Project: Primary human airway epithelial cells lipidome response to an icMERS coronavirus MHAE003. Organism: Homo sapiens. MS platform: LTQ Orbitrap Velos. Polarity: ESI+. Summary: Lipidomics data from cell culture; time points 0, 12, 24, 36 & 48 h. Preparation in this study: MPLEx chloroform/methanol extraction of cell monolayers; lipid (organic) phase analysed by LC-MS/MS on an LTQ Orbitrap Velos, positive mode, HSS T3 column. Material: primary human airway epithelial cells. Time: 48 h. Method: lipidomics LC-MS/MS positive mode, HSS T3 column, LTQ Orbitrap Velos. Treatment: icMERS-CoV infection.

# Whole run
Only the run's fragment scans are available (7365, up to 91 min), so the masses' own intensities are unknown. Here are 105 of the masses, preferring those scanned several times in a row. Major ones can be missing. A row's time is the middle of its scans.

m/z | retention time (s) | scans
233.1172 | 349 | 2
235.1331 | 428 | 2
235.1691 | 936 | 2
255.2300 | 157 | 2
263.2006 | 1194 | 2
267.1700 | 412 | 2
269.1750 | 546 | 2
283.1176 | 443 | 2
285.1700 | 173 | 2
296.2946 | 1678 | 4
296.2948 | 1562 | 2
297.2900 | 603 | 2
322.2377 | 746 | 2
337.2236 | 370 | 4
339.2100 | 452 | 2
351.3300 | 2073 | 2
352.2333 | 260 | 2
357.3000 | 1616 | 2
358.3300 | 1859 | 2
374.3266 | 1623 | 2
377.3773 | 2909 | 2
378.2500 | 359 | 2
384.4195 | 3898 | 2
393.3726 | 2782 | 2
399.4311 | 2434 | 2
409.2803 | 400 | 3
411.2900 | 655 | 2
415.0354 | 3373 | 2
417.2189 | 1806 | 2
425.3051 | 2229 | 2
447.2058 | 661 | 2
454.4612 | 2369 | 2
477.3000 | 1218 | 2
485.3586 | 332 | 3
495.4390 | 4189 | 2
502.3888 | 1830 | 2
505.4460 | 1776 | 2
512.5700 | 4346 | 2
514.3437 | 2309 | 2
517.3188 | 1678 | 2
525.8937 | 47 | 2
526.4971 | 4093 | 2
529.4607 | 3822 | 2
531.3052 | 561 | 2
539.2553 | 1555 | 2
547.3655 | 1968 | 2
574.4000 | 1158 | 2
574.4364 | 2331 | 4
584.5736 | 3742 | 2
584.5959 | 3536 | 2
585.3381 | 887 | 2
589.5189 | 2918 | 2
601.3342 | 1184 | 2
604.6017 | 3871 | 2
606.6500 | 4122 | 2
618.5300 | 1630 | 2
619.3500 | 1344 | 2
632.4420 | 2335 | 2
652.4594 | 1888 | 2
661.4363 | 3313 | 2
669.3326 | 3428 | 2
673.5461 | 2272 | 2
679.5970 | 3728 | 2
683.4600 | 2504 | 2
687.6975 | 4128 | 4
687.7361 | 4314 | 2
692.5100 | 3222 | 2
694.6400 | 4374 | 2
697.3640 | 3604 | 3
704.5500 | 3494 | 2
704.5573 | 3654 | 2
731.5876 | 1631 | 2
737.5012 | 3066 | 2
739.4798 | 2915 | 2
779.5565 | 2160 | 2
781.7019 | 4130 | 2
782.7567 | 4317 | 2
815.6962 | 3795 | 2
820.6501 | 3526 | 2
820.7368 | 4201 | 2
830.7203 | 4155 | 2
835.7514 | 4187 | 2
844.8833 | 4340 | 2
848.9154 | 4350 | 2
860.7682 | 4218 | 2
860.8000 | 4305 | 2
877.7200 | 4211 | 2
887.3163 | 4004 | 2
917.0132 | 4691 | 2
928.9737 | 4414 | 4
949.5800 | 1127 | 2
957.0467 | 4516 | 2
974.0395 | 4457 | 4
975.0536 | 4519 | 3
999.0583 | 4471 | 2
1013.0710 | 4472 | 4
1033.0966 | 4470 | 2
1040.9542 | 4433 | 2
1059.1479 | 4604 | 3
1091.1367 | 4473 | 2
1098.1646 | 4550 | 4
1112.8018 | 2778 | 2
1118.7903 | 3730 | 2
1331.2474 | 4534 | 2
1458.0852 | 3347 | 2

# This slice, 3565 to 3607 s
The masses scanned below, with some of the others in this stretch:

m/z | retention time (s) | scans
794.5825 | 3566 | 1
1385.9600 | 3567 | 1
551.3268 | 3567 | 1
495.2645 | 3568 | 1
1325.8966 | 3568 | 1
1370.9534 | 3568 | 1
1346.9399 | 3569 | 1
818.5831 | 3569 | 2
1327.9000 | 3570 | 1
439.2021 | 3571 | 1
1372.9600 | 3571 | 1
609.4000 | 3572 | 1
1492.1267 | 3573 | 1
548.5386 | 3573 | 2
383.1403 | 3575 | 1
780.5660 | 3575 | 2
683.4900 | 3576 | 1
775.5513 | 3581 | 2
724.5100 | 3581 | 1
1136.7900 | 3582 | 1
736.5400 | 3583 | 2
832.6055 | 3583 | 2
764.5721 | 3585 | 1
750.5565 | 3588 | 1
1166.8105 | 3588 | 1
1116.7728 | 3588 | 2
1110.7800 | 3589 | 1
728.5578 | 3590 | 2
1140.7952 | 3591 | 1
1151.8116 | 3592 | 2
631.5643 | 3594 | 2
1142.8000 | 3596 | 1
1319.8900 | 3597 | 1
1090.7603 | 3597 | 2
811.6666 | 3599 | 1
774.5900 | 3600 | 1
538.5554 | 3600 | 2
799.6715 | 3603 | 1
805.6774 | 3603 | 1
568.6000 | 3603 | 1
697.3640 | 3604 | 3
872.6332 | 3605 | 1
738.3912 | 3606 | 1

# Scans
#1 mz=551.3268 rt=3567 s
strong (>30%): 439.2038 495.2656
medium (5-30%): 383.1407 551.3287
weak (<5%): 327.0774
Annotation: Likely formula C34H47O4P ([M+H]+, ion C34H48O4P+).
Peak formulas, by exact mass: 383.1407 C22H24O4P+ | 439.2038 C26H32O4P+ | 495.2656 C30H40O4P+ (loss of C4H8) | 551.3287 precursor
Chance of each structure for C34H47O4P [M+H]+: bis(2,4-ditert-butylphenyl) phenyl phosphate, CC(C)(C)c1ccc(OP(=O)(Oc2ccccc2)Oc2ccc(C(C)(C)C)cc2C(C)(C)C)c(C(C)(C)C)c1, p=0.28 | CC(C)(C)c1ccc(OP(=O)(Oc2ccc(C(C)(C)C)cc2)Oc2ccc(C(C)(C)C)cc2C(C)(C)C)cc1 (in silico), p=0.03 | something else, p=0.69

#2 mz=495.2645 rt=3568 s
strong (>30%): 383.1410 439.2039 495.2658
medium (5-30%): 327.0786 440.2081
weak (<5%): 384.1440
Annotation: The ion is C30H40O4P+.
Peak formulas, by exact mass: 327.0786 C18H16O4P+ | 383.1410 C22H24O4P+ | 439.2039 C26H32O4P+ (loss of C4H8) | 495.2658 precursor

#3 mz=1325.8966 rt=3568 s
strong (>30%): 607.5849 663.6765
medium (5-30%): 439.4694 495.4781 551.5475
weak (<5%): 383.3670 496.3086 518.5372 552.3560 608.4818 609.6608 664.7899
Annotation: Best ion formula, uncertain: C84H127O8P2+. This ion alone may not settle the call. Some main peaks are unassigned, so the spectrum may be mixed.

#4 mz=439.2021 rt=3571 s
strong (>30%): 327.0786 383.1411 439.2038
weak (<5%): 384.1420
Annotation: Likely formula C26H31O4P ([M+H]+, ion C26H32O4P+).
Peak formulas, by exact mass: 327.0786 C18H16O4P+ | 383.1411 C22H24O4P+ (loss of C4H8) | 439.2038 precursor

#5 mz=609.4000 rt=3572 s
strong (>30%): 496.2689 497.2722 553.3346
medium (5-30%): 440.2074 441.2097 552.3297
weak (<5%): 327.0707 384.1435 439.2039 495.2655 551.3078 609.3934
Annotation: Best ion formula, uncertain: C38H56O4P+. The selected precursor is its M+2 isotope peak.

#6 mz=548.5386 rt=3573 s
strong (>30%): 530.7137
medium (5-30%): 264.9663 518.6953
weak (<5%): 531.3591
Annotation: The ion is C36H70NO2+. This scan alone may not settle the call. Some main peaks are unassigned, so the spectrum may be mixed.

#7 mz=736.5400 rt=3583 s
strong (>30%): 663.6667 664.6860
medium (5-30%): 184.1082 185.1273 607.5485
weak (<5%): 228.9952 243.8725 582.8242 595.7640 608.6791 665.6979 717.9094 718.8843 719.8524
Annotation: Best ion formula, uncertain: C51H71NNaO+. This scan alone may not settle the call. Some main peaks are unassigned, so the spectrum may be mixed.

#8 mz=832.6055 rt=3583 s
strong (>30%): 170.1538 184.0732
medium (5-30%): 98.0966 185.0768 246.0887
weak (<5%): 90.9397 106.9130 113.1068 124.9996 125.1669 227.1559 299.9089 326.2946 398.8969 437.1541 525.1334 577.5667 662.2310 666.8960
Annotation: Probably PS 39:1, C45H86NO10P, as [M+H]+. This scan alone may not settle the call.
Peak formulas, by exact mass: 98.0966 C6H12N+ | 124.9996 C2H6O4P+ | 170.1538 C10H20NO+ | 184.0732 C5H15NO4P+ | 246.0887 C10H17NO4P+

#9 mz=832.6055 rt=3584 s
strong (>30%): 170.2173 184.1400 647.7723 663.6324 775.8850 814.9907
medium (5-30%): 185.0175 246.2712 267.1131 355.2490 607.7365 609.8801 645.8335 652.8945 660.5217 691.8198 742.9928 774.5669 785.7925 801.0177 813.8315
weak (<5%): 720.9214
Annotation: Best ion formula, uncertain: C45H87NO10P+. This scan alone may not settle the call. Some main peaks are unassigned, so the spectrum may be mixed.

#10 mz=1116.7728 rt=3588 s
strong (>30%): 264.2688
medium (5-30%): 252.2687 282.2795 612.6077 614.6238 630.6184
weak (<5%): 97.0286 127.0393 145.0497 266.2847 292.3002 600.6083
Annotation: [M+H-H2O]+ of C60H111NO18; a weak lead is iGb3Cer d18:1/24:1, CCCCCCCCC=CCCCCCCCCCCCCCC(=O)NC(COC1OC(CO)C(OC2OC(CO)C(O)C(OC3OC(CO)C(O)C(O)C3O)C2O)C(O)C1O)C(O)C=CCCCCCCCCCCCCC or something close to it. Likely class: Sphingolipids.
Peak formulas, by exact mass: 252.2687 C17H34N+ | 264.2688 C18H34N+ | 282.2795 C18H36NO+ | 614.6238 C42H80NO+ | 630.6184 C42H80NO2+

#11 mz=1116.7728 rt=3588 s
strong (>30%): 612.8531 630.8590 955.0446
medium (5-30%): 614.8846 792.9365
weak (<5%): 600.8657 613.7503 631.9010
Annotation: Best ion formula, uncertain: C60H110NO17+. This scan alone may not settle the call. Some main peaks are unassigned, so the spectrum may be mixed.

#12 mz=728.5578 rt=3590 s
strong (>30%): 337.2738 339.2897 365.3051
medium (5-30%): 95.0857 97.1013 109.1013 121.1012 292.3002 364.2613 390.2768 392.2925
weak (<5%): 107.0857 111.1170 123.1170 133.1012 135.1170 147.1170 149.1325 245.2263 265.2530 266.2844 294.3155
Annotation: Likely formula C41H78NO7P ([M+H]+, ion C41H79NO7P+).
Peak formulas, by exact mass: 95.0857 C7H11+ | 97.1013 C7H13+ | 109.1013 C8H13+ | 121.1012 C9H13+ | 135.1170 C10H15+ | 292.3002 C20H38N+ | 294.3155 C20H40N+ | 337.2738 C21H37O3+ | 339.2897 C21H39O3+ | 365.3051 C23H41O3+

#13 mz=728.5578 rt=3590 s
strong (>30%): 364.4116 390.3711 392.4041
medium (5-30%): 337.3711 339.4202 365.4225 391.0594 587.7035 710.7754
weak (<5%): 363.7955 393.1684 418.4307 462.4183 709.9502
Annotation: Tentatively the lipid PE 36:1 (C41H80NO8P, [M+H-H2O]+).
Peak formulas, by exact mass: 390.3711 C26H48NO+

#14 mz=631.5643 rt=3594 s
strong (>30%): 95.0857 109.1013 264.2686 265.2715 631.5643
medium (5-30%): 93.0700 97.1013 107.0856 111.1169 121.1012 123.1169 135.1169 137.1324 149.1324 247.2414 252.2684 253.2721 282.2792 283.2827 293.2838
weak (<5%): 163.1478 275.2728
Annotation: Best ion formula, uncertain: C41H75O4+. This scan alone may not settle the call.
Peak formulas, by exact mass: 93.0700 C7H9+ | 95.0857 C7H11+ | 97.1013 C7H13+ | 107.0856 C8H11+ | 109.1013 C8H13+ | 111.1169 C8H15+ | 121.1012 C9H13+ | 123.1169 C9H15+ | 135.1169 C10H15+ | 137.1324 C10H17+ | 149.1324 C11H17+ | 163.1478 C12H19+ | 247.2414 C18H31+ | 293.2838 C20H37O+ | 631.5643 precursor

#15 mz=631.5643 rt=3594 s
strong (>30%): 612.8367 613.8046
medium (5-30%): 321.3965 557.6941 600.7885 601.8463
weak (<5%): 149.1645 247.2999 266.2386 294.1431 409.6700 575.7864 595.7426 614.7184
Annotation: Best ion formula, uncertain: C41H75O4+. This scan alone may not settle the call. Some main peaks are unassigned, so the spectrum may be mixed.

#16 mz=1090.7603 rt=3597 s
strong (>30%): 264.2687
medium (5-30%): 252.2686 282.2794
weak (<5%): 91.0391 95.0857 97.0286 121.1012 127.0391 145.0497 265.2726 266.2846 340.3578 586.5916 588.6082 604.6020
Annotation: [M+H-H2O]+ of C58H109NO18; a weak lead is CCCCCCCCCCCCCC=CC(O)C(COC1OC(COC2OC(CO)C(OC3OC(CO)C(O)C(O)C3O)C(O)C2O)C(O)C(O)C1O)NC(=O)CCCCCCCCCCCCCCCCCCCCC or something close to it. Likely class: Sphingolipids.
Peak formulas, by exact mass: 252.2686 C17H34N+ | 264.2687 C18H34N+ | 282.2794 C18H36NO+
Chance of each structure for C58H109NO18 [M+H-H2O]+: CCCCCCCCCCCCCC=CC(O)C(COC1OC(CO)C(OC2OC(CO)C(OC3OC(CO)C(O)C(O)C3O)C(O)C2O)C(O)C1O)NC(=O)CCCCCCCCCCCCCCCCCCCCC, p=0.05 | CCCCCCCCCCCCCC=CC(O)C(COC1OC(COC2OC(CO)C(OC3OC(CO)C(O)C(O)C3O)C(O)C2O)C(O)C(O)C1O)NC(=O)CCCCCCCCCCCCCCCCCCCCC, p=0.05 | something else, p=0.90

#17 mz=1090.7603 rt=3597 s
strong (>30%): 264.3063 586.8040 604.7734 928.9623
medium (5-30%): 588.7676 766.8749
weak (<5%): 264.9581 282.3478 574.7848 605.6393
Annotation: The ion is C58H108NO17+. This scan alone may not settle the call. Some main peaks are unassigned, so the spectrum may be mixed.

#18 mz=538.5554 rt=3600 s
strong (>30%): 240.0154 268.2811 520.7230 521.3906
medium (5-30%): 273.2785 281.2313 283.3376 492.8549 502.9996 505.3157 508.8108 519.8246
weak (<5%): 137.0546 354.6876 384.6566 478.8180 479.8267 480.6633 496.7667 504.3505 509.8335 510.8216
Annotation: The ion is C35H72NO2+. This scan alone may not settle the call. Some main peaks are unassigned, so the spectrum may be mixed.

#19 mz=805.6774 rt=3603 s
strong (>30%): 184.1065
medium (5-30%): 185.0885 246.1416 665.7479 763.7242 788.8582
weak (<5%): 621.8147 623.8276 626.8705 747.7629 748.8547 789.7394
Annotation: Best ion formula, uncertain: C45H94N2O7P+. This scan alone may not settle the call. Some main peaks are unassigned, so the spectrum may be mixed.

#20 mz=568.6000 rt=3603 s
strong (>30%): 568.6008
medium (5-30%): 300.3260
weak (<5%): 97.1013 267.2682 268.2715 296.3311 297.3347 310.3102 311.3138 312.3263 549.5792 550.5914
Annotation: Likely formula C37H77NO2 ([M+H]+, ion C37H78NO2+).
Peak formulas, by exact mass: 97.1013 C7H13+ | 267.2682 C18H35O+ | 296.3311 C20H42N+ | 300.3260 C19H42NO+ | 310.3102 C20H40NO+ | 312.3263 C20H42NO+ | 550.5914 C37H76NO+ (loss of H2O) | 568.6008 precursor

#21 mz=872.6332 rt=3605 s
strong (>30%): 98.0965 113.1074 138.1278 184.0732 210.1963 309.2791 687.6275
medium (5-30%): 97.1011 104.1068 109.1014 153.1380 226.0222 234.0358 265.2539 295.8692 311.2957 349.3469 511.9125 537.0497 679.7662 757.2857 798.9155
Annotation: phosphatidylserine; PS 42:2; C48H90NO10P; [M+H]+.
Peak formulas, by exact mass: 97.1011 C7H13+ | 98.0965 C6H12N+ | 109.1014 C8H13+ | 138.1278 C9H16N+ | 234.0358 C4H13NO8P+ | 265.2539 C18H33O+ | 309.2791 C20H37O2+ | 311.2957 C20H39O2+ | 349.3469 C24H45O+ | 687.6275 C45H83O4+

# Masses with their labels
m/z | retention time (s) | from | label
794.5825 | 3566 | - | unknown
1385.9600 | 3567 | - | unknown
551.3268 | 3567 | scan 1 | probably C34H47O4P [M+H]+
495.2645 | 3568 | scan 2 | C30H40O4P+
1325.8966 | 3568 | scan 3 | tentatively C84H127O8P2+ (the spectrum may be mixed)
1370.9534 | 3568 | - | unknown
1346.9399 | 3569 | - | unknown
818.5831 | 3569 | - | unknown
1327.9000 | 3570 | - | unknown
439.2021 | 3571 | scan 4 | probably C26H31O4P [M+H]+
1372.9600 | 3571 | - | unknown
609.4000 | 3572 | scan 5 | perhaps an isotope peak of C38H56O4P+
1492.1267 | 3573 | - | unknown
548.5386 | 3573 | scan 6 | probably C36H70NO2+ (the spectrum may be mixed)
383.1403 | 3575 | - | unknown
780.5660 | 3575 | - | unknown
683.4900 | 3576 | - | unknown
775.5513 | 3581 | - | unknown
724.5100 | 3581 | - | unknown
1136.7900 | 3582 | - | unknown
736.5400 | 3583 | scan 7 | tentatively C51H71NNaO+ (the spectrum may be mixed)
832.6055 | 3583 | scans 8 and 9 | likely PS 39:1, C45H86NO10P [M+H]+
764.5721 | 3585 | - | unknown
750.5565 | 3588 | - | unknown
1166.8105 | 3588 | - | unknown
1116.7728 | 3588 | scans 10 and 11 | tentatively iGb3Cer d18:1/24:1 or an isomer, C60H111NO18 [M+H-H2O]+
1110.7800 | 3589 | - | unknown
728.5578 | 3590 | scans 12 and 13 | tentatively PE 36:1, C41H80NO8P [M+H-H2O]+
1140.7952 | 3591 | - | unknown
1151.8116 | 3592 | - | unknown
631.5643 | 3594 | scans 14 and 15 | tentatively C41H75O4+
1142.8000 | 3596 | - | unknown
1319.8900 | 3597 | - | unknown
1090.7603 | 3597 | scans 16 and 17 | tentatively CCCCCCCCCCCCCC=CC(O)C(COC1OC(COC2OC(CO)C(OC3OC(CO)C(O)C(O)C3O)C(O)C2O)C(O)C(O)C1O)NC(=O)CCCCCCCCCCCCCCCCCCCCC or an isomer, C58H109NO18 [M+H-H2O]+
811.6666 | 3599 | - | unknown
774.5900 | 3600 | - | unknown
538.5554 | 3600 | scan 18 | probably C35H72NO2+ (the spectrum may be mixed)
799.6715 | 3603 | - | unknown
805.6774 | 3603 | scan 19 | tentatively C45H94N2O7P+ (the spectrum may be mixed)
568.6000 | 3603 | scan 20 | probably C37H77NO2 [M+H]+
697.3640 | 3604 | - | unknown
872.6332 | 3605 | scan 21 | PS 42:2, C48H90NO10P [M+H]+
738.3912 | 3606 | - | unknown